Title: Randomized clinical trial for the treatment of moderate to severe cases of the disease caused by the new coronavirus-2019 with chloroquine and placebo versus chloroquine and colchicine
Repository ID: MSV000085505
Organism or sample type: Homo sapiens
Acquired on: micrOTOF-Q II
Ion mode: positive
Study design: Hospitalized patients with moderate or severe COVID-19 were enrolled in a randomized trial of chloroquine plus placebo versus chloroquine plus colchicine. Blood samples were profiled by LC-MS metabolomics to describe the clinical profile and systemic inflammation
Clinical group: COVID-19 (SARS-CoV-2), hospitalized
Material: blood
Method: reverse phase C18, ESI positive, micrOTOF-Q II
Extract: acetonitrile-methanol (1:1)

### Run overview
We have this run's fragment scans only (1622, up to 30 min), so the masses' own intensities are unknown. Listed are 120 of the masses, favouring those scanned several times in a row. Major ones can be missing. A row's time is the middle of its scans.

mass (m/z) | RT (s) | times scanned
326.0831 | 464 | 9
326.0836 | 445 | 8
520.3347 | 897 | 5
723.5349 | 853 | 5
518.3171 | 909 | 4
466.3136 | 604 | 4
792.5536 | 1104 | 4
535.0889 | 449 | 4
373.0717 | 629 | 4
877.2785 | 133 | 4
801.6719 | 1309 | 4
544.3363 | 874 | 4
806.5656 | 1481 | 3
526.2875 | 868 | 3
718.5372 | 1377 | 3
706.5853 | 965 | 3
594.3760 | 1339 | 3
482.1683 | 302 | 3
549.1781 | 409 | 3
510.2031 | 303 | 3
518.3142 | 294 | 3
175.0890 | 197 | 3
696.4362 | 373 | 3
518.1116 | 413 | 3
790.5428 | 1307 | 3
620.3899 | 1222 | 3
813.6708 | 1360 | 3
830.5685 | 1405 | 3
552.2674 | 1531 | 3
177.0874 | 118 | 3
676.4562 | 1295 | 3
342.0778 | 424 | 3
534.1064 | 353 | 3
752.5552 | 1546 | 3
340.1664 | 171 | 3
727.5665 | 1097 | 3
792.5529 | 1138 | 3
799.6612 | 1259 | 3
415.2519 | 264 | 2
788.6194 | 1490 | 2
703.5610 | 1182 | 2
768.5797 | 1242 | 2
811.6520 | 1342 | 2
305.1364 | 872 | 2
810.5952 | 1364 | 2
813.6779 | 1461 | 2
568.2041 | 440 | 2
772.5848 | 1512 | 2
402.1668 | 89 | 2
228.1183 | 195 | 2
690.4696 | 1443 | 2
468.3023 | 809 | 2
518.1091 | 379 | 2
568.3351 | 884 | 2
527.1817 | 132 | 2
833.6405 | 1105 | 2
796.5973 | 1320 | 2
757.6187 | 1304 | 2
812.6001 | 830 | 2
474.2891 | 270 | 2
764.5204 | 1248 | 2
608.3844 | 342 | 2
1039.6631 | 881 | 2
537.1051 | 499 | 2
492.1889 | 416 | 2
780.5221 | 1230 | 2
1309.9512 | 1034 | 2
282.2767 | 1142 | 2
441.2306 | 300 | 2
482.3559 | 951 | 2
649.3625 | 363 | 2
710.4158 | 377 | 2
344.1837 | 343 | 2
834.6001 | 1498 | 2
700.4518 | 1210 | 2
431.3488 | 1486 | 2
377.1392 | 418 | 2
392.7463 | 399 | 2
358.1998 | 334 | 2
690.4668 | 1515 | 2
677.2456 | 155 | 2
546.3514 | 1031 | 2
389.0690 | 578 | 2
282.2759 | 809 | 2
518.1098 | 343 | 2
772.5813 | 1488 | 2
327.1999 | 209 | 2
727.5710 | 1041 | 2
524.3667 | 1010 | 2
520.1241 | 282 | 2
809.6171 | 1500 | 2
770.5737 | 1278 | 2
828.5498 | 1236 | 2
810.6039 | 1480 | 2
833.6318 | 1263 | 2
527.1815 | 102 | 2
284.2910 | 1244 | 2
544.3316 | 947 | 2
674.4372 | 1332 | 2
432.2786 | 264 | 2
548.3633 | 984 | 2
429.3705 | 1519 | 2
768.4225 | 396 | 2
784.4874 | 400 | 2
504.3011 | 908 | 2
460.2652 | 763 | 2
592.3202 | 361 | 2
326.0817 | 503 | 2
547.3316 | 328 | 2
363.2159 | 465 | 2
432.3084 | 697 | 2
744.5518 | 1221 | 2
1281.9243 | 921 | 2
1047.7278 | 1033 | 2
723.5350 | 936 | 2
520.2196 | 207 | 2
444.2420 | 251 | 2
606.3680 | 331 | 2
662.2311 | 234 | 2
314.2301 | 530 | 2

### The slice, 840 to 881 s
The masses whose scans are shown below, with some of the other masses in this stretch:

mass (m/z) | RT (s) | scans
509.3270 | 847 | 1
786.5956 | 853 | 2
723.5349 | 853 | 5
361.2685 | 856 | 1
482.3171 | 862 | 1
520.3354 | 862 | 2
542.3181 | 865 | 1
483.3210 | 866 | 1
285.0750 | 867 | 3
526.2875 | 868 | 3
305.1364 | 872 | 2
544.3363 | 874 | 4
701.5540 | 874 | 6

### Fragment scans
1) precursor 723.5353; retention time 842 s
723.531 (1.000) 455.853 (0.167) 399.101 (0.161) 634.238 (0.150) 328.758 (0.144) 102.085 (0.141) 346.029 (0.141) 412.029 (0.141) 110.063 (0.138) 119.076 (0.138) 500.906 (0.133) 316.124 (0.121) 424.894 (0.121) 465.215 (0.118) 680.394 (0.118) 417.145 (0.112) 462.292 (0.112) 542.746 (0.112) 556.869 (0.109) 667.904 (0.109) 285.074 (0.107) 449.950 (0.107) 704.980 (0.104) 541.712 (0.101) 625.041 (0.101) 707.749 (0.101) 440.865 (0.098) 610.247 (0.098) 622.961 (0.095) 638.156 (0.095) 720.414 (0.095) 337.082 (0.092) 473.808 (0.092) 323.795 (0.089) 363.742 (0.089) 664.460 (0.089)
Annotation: Best ion formula, uncertain: C39H77N2NaO6P+. This ion alone may not settle the call. Some main peaks are unassigned, so the spectrum may be mixed.

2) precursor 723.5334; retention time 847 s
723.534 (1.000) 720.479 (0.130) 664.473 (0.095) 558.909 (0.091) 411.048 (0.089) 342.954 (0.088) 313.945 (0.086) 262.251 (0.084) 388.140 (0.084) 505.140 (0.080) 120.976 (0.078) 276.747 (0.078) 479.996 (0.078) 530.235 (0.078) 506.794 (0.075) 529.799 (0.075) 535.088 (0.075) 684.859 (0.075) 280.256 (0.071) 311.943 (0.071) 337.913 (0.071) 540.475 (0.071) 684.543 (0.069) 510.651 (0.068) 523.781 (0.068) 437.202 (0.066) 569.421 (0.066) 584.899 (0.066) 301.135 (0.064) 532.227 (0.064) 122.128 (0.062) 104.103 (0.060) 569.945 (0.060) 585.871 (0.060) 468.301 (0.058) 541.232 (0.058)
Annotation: Best ion formula, uncertain: C39H77N2NaO6P+. This ion alone may not settle the call.

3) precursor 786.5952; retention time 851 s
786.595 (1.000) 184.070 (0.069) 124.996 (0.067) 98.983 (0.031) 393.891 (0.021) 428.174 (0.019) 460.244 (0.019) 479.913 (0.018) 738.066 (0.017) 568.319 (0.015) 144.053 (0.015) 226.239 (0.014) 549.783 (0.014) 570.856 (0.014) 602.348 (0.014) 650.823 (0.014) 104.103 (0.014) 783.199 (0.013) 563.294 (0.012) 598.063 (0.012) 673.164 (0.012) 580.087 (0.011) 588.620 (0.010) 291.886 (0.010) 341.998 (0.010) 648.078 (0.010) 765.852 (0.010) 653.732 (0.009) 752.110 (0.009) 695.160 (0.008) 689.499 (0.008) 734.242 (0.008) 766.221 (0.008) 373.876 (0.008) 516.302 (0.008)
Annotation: [M+H]+ of PC 36:2, C44H84NO8P (rule-based lipid annotation).
Peaks:
  98.983: H4O4P+
  460.244: C22H39NO7P+
  516.302: C26H47NO7P+
  786.595: precursor

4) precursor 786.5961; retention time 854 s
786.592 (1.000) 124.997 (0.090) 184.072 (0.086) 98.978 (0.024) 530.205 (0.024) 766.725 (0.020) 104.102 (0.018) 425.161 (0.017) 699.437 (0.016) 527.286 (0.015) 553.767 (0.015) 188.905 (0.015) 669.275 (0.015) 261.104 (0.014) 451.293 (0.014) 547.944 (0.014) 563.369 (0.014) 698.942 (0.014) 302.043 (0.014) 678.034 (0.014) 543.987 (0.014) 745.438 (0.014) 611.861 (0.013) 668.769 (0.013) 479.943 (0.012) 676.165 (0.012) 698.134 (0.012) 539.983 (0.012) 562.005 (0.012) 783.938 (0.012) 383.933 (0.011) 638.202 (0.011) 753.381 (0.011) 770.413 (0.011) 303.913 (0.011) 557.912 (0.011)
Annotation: phosphatidylcholine; PC 36:2; C44H84NO8P; [M+H]+.
Peaks:
  184.072: C5H15NO4P+
  563.369: C29H56O8P+
  786.592: precursor

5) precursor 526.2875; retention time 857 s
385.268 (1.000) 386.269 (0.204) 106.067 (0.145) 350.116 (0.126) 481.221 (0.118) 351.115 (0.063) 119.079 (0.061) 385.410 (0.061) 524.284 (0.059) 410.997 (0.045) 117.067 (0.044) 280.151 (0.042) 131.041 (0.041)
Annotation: Best ion formula, uncertain: C27H45NO7P+.

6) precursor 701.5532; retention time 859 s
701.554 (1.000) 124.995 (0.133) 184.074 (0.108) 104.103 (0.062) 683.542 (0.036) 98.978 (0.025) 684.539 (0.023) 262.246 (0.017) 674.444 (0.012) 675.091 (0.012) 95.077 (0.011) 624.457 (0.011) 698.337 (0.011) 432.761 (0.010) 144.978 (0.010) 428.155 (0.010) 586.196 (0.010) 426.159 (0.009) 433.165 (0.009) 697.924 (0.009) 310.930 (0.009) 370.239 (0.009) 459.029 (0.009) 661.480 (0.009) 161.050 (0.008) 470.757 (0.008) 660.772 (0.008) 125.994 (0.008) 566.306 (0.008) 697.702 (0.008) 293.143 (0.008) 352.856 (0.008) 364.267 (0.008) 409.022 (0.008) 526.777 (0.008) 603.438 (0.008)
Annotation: Level 3: SM 34:2;O2 | C39H77N2O6P | [M+H]+. Only the total of carbons and double bonds is known.
Peaks:
  125.994: CH5NO4P+
  683.542: C39H76N2O5P+ loss of H2O
  701.554: precursor

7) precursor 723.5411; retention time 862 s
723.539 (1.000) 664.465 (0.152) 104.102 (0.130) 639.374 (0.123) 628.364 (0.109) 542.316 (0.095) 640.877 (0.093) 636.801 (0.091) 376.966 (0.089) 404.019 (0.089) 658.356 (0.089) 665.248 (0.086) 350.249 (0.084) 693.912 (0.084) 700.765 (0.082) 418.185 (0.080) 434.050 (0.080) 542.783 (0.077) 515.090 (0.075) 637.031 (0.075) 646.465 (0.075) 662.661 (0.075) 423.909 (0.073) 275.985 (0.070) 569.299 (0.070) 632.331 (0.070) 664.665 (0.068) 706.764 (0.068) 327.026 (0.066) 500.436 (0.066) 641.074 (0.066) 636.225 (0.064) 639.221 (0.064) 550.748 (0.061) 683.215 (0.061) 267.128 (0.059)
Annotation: Best ion formula, uncertain: C39H77N2NaO6P+. This ion alone may not settle the call.

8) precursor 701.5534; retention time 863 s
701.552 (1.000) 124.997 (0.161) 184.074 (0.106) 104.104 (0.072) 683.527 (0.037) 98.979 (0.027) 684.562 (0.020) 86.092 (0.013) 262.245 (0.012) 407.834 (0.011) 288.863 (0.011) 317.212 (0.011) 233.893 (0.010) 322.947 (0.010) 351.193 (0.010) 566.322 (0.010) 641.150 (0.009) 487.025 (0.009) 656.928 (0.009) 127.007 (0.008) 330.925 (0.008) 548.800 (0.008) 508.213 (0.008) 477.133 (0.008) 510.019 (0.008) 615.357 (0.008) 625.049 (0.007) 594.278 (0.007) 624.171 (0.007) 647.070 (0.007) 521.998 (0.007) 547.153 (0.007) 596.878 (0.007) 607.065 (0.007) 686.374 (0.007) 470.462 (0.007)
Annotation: sphingomyelin; SM 34:2;O2; C39H77N2O6P; [M+H]+.
Peaks:
  124.997: C4HN2O3+
  701.552: precursor

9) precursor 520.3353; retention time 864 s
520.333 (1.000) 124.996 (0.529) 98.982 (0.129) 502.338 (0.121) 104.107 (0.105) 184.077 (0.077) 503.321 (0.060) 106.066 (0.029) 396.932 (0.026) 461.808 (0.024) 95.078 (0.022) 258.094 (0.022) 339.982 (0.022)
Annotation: Best ion formula, uncertain: C26H51NO7P+.

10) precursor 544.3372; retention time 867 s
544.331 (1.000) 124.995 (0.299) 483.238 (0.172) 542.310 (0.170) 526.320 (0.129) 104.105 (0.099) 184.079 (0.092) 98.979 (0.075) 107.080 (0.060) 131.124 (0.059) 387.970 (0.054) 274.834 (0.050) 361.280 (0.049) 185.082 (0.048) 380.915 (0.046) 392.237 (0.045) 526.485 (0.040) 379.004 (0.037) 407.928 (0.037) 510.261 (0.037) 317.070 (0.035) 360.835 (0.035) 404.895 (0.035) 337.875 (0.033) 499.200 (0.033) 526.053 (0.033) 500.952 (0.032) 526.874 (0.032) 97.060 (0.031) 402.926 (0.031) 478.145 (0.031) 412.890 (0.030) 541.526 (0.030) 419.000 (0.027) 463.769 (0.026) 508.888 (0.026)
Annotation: Low-mass fragments fit 107.080 C3H11N2O2+, 104.105 C5H14NO+. Often a marker: 104.105 (choline); isomers are possible.

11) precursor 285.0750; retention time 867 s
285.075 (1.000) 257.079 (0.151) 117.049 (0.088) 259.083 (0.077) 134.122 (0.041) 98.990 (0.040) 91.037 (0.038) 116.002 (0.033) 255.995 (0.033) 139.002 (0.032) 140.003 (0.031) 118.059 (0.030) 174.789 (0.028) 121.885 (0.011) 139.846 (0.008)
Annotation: Neutral losses: CO to 257.079. Low-mass fragments fit 91.037 C3H7O3+.

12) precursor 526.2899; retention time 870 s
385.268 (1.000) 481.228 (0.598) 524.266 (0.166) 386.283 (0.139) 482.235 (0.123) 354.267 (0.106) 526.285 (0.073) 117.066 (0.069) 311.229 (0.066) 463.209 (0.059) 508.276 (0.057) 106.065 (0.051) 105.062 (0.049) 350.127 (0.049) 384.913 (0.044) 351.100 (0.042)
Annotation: Lipid: LPE 22:6 (C27H44NO7P, [M+H]+).
Peaks:
  106.065: C7H8N+
  386.283: C21H41NO3P+
  481.228: C25H38O7P+ loss of C2H7N
  508.276: C27H43NO6P+ loss of H2O
  526.285: precursor

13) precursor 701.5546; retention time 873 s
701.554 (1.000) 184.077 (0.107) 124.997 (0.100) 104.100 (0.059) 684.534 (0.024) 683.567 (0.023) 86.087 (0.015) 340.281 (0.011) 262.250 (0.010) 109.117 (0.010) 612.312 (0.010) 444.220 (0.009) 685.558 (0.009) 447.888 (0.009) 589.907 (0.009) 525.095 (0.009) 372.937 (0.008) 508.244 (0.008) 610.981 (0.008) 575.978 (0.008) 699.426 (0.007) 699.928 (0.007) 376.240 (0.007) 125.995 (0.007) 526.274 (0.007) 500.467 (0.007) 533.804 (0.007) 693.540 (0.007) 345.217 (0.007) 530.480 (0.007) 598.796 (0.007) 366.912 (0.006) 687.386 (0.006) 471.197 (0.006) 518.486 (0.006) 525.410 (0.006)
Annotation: Probably SM 34:2;O2, C39H77N2O6P, as [M+H]+.
Peaks:
  124.997: C4HN2O3+
  125.995: CH5NO4P+
  184.077: C12H10NO+
  262.250: C18H32N+
  340.281: C20H38NO3+
  684.534: C39H75NO6P+ loss of NH3
  701.554: precursor

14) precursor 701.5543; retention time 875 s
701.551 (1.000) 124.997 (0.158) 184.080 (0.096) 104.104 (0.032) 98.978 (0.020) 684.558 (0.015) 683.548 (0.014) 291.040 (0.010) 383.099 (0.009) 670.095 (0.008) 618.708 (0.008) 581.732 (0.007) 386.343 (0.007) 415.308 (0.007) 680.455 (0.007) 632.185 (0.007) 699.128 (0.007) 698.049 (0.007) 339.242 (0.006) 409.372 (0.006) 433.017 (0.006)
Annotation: Tentatively the lipid SM 34:2;O2 (C39H77N2O6P, [M+H]+).
Peaks:
  124.997: C4HN2O3+
  415.308: C22H44N2O3P+
  683.548: C39H76N2O5P+ loss of H2O
  701.551: precursor

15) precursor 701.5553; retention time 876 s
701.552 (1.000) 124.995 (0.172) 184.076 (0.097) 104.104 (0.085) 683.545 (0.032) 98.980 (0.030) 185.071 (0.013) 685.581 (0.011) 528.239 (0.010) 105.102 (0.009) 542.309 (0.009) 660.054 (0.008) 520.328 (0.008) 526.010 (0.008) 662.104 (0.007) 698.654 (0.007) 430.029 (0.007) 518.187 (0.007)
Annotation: Composition C39H78N2O6P+; not identified further.

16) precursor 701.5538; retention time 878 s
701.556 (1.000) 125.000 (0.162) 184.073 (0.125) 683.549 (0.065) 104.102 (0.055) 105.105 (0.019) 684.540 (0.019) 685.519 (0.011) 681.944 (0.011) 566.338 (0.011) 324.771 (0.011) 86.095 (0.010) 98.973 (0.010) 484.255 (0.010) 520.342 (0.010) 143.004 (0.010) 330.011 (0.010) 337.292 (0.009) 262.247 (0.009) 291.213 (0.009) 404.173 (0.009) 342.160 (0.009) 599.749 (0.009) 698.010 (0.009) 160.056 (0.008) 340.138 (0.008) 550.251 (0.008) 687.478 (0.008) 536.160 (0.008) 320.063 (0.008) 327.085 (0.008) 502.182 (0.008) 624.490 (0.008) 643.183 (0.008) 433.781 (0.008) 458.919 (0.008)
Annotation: [M+H]+ of SM 34:2;O2, C39H77N2O6P (rule-based lipid annotation).
Peaks:
  86.095: C5H12N+
  125.000: C2H6O4P+
  184.073: C5H15NO4P+
  291.213: C22H27+
  683.549: C39H76N2O5P+ loss of H2O
  685.519: C38H74N2O6P+ loss of CH4
  701.556: precursor

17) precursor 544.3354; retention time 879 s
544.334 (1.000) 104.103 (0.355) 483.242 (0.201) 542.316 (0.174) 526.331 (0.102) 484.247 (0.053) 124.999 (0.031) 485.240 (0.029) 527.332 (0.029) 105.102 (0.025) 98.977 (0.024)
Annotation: Best ion formula, uncertain: C28H51NO7P+.

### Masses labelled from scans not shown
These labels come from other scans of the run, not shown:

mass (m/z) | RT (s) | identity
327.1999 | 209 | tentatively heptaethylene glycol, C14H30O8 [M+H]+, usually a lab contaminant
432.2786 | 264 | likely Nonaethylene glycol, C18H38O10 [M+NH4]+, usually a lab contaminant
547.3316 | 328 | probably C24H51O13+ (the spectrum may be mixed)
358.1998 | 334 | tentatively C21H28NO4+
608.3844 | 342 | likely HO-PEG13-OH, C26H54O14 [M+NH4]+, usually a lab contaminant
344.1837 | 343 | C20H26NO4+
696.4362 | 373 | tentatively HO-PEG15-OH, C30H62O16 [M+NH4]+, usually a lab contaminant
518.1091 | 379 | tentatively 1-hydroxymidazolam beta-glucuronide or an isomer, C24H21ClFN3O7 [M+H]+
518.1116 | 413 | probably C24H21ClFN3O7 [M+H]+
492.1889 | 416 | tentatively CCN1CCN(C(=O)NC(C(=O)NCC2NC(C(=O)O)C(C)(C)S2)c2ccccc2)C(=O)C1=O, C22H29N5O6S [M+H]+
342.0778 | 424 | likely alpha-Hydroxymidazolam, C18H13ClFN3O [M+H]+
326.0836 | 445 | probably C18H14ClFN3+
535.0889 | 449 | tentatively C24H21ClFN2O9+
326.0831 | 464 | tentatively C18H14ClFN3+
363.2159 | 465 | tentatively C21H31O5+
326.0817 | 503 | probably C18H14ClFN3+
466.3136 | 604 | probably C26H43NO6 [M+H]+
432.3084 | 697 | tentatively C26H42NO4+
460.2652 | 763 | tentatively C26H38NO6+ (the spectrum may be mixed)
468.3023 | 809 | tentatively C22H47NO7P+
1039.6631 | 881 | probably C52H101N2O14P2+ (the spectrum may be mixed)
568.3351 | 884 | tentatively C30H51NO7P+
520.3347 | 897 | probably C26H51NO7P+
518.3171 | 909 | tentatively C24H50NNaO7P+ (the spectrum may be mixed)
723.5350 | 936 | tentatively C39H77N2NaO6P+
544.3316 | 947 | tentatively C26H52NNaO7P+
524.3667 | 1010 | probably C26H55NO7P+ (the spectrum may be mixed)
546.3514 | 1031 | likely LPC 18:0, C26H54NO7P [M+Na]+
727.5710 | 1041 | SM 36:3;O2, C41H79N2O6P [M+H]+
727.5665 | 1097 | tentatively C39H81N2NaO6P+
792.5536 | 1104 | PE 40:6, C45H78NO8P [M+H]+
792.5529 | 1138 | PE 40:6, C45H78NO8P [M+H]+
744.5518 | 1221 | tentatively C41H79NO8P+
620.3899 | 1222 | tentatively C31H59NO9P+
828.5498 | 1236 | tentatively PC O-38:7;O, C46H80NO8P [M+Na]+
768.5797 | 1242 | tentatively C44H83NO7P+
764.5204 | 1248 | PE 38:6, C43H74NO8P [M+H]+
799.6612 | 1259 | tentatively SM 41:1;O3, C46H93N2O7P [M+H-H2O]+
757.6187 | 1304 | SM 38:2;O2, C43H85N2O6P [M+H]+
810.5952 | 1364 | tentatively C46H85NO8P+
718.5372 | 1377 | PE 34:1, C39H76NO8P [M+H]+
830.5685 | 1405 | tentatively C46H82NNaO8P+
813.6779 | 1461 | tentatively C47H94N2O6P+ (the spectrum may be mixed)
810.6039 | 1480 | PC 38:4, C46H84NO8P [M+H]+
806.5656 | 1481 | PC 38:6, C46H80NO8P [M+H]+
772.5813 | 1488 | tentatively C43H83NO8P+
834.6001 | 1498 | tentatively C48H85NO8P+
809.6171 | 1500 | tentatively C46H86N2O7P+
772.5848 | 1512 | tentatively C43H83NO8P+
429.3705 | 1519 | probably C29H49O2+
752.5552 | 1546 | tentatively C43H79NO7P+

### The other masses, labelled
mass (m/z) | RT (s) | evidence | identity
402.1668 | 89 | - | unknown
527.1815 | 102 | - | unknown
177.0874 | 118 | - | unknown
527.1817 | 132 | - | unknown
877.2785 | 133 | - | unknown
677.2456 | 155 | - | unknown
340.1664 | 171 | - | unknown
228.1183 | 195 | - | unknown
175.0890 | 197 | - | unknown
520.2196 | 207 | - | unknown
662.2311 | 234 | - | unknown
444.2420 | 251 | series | likely an ethoxylated polymer, one of a series 44.026 Da apart in neutral mass
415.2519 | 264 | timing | probably [M+H]+ of the molecule that gives 432.2786 (likely Nonaethylene glycol), usually a lab contaminant
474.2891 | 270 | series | likely an ethoxylated polymer, one of a series 44.026 Da apart in neutral mass
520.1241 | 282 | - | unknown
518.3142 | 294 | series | likely an ethoxylated polymer, one of a series 44.026 Da apart in neutral mass
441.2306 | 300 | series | likely an ethoxylated polymer, one of a series 44.026 Da apart in neutral mass
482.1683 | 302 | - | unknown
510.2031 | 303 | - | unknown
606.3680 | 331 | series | likely an ethoxylated polymer, one of a series 44.026 Da apart in neutral mass
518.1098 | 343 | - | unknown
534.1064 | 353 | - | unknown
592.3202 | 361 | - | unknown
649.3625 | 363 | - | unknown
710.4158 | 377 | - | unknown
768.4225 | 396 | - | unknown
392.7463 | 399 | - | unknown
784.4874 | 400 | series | likely an ethoxylated polymer, one of a series 44.026 Da apart in neutral mass
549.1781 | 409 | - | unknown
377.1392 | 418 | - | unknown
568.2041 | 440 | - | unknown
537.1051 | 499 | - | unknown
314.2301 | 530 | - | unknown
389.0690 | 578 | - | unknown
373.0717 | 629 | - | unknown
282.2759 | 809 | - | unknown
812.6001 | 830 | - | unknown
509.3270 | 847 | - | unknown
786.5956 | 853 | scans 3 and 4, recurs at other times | PC 36:2, C44H84NO8P [M+H]+ (perhaps background, or a peak's tail)
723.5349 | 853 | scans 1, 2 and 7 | tentatively C39H77N2NaO6P+ (the spectrum may be mixed)
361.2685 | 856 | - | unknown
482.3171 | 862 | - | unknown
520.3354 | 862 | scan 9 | tentatively C26H51NO7P+
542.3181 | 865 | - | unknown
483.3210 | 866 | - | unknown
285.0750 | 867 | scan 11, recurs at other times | unknown (perhaps background, or a peak's tail)
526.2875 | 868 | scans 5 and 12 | LPE 22:6, C27H44NO7P [M+H]+
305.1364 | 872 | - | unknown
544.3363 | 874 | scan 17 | tentatively C28H51NO7P+
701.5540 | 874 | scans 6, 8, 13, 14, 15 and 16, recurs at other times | SM 34:2;O2, C39H77N2O6P [M+H]+ (perhaps background, or a peak's tail)
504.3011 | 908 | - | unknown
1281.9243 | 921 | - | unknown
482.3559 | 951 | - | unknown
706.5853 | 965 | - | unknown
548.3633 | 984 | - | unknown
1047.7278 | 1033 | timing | probably [2M+H]+ of the molecule that gives 546.3514 (likely LPC 18:0)
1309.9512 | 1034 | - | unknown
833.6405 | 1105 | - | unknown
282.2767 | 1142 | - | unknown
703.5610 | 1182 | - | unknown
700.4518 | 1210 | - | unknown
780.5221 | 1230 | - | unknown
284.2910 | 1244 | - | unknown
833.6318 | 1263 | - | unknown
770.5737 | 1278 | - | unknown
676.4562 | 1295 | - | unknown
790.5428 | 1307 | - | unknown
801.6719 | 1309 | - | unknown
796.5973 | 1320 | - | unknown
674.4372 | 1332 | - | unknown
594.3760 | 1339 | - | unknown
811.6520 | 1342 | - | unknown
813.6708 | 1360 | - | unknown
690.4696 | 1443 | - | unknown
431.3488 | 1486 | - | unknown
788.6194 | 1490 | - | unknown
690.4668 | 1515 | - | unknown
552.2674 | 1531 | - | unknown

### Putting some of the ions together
- At 264 s, 2 masses probably come from one molecule, likely Nonaethylene glycol (C18H38O10), usually a lab contaminant: 432.2786 [M+NH4]+ and 415.2519 [M+H]+.
- At 1031 s, 2 masses probably come from one molecule, likely LPC 18:0 (C26H54NO7P): 546.3514 [M+Na]+ and 1047.7278 [2M+H]+.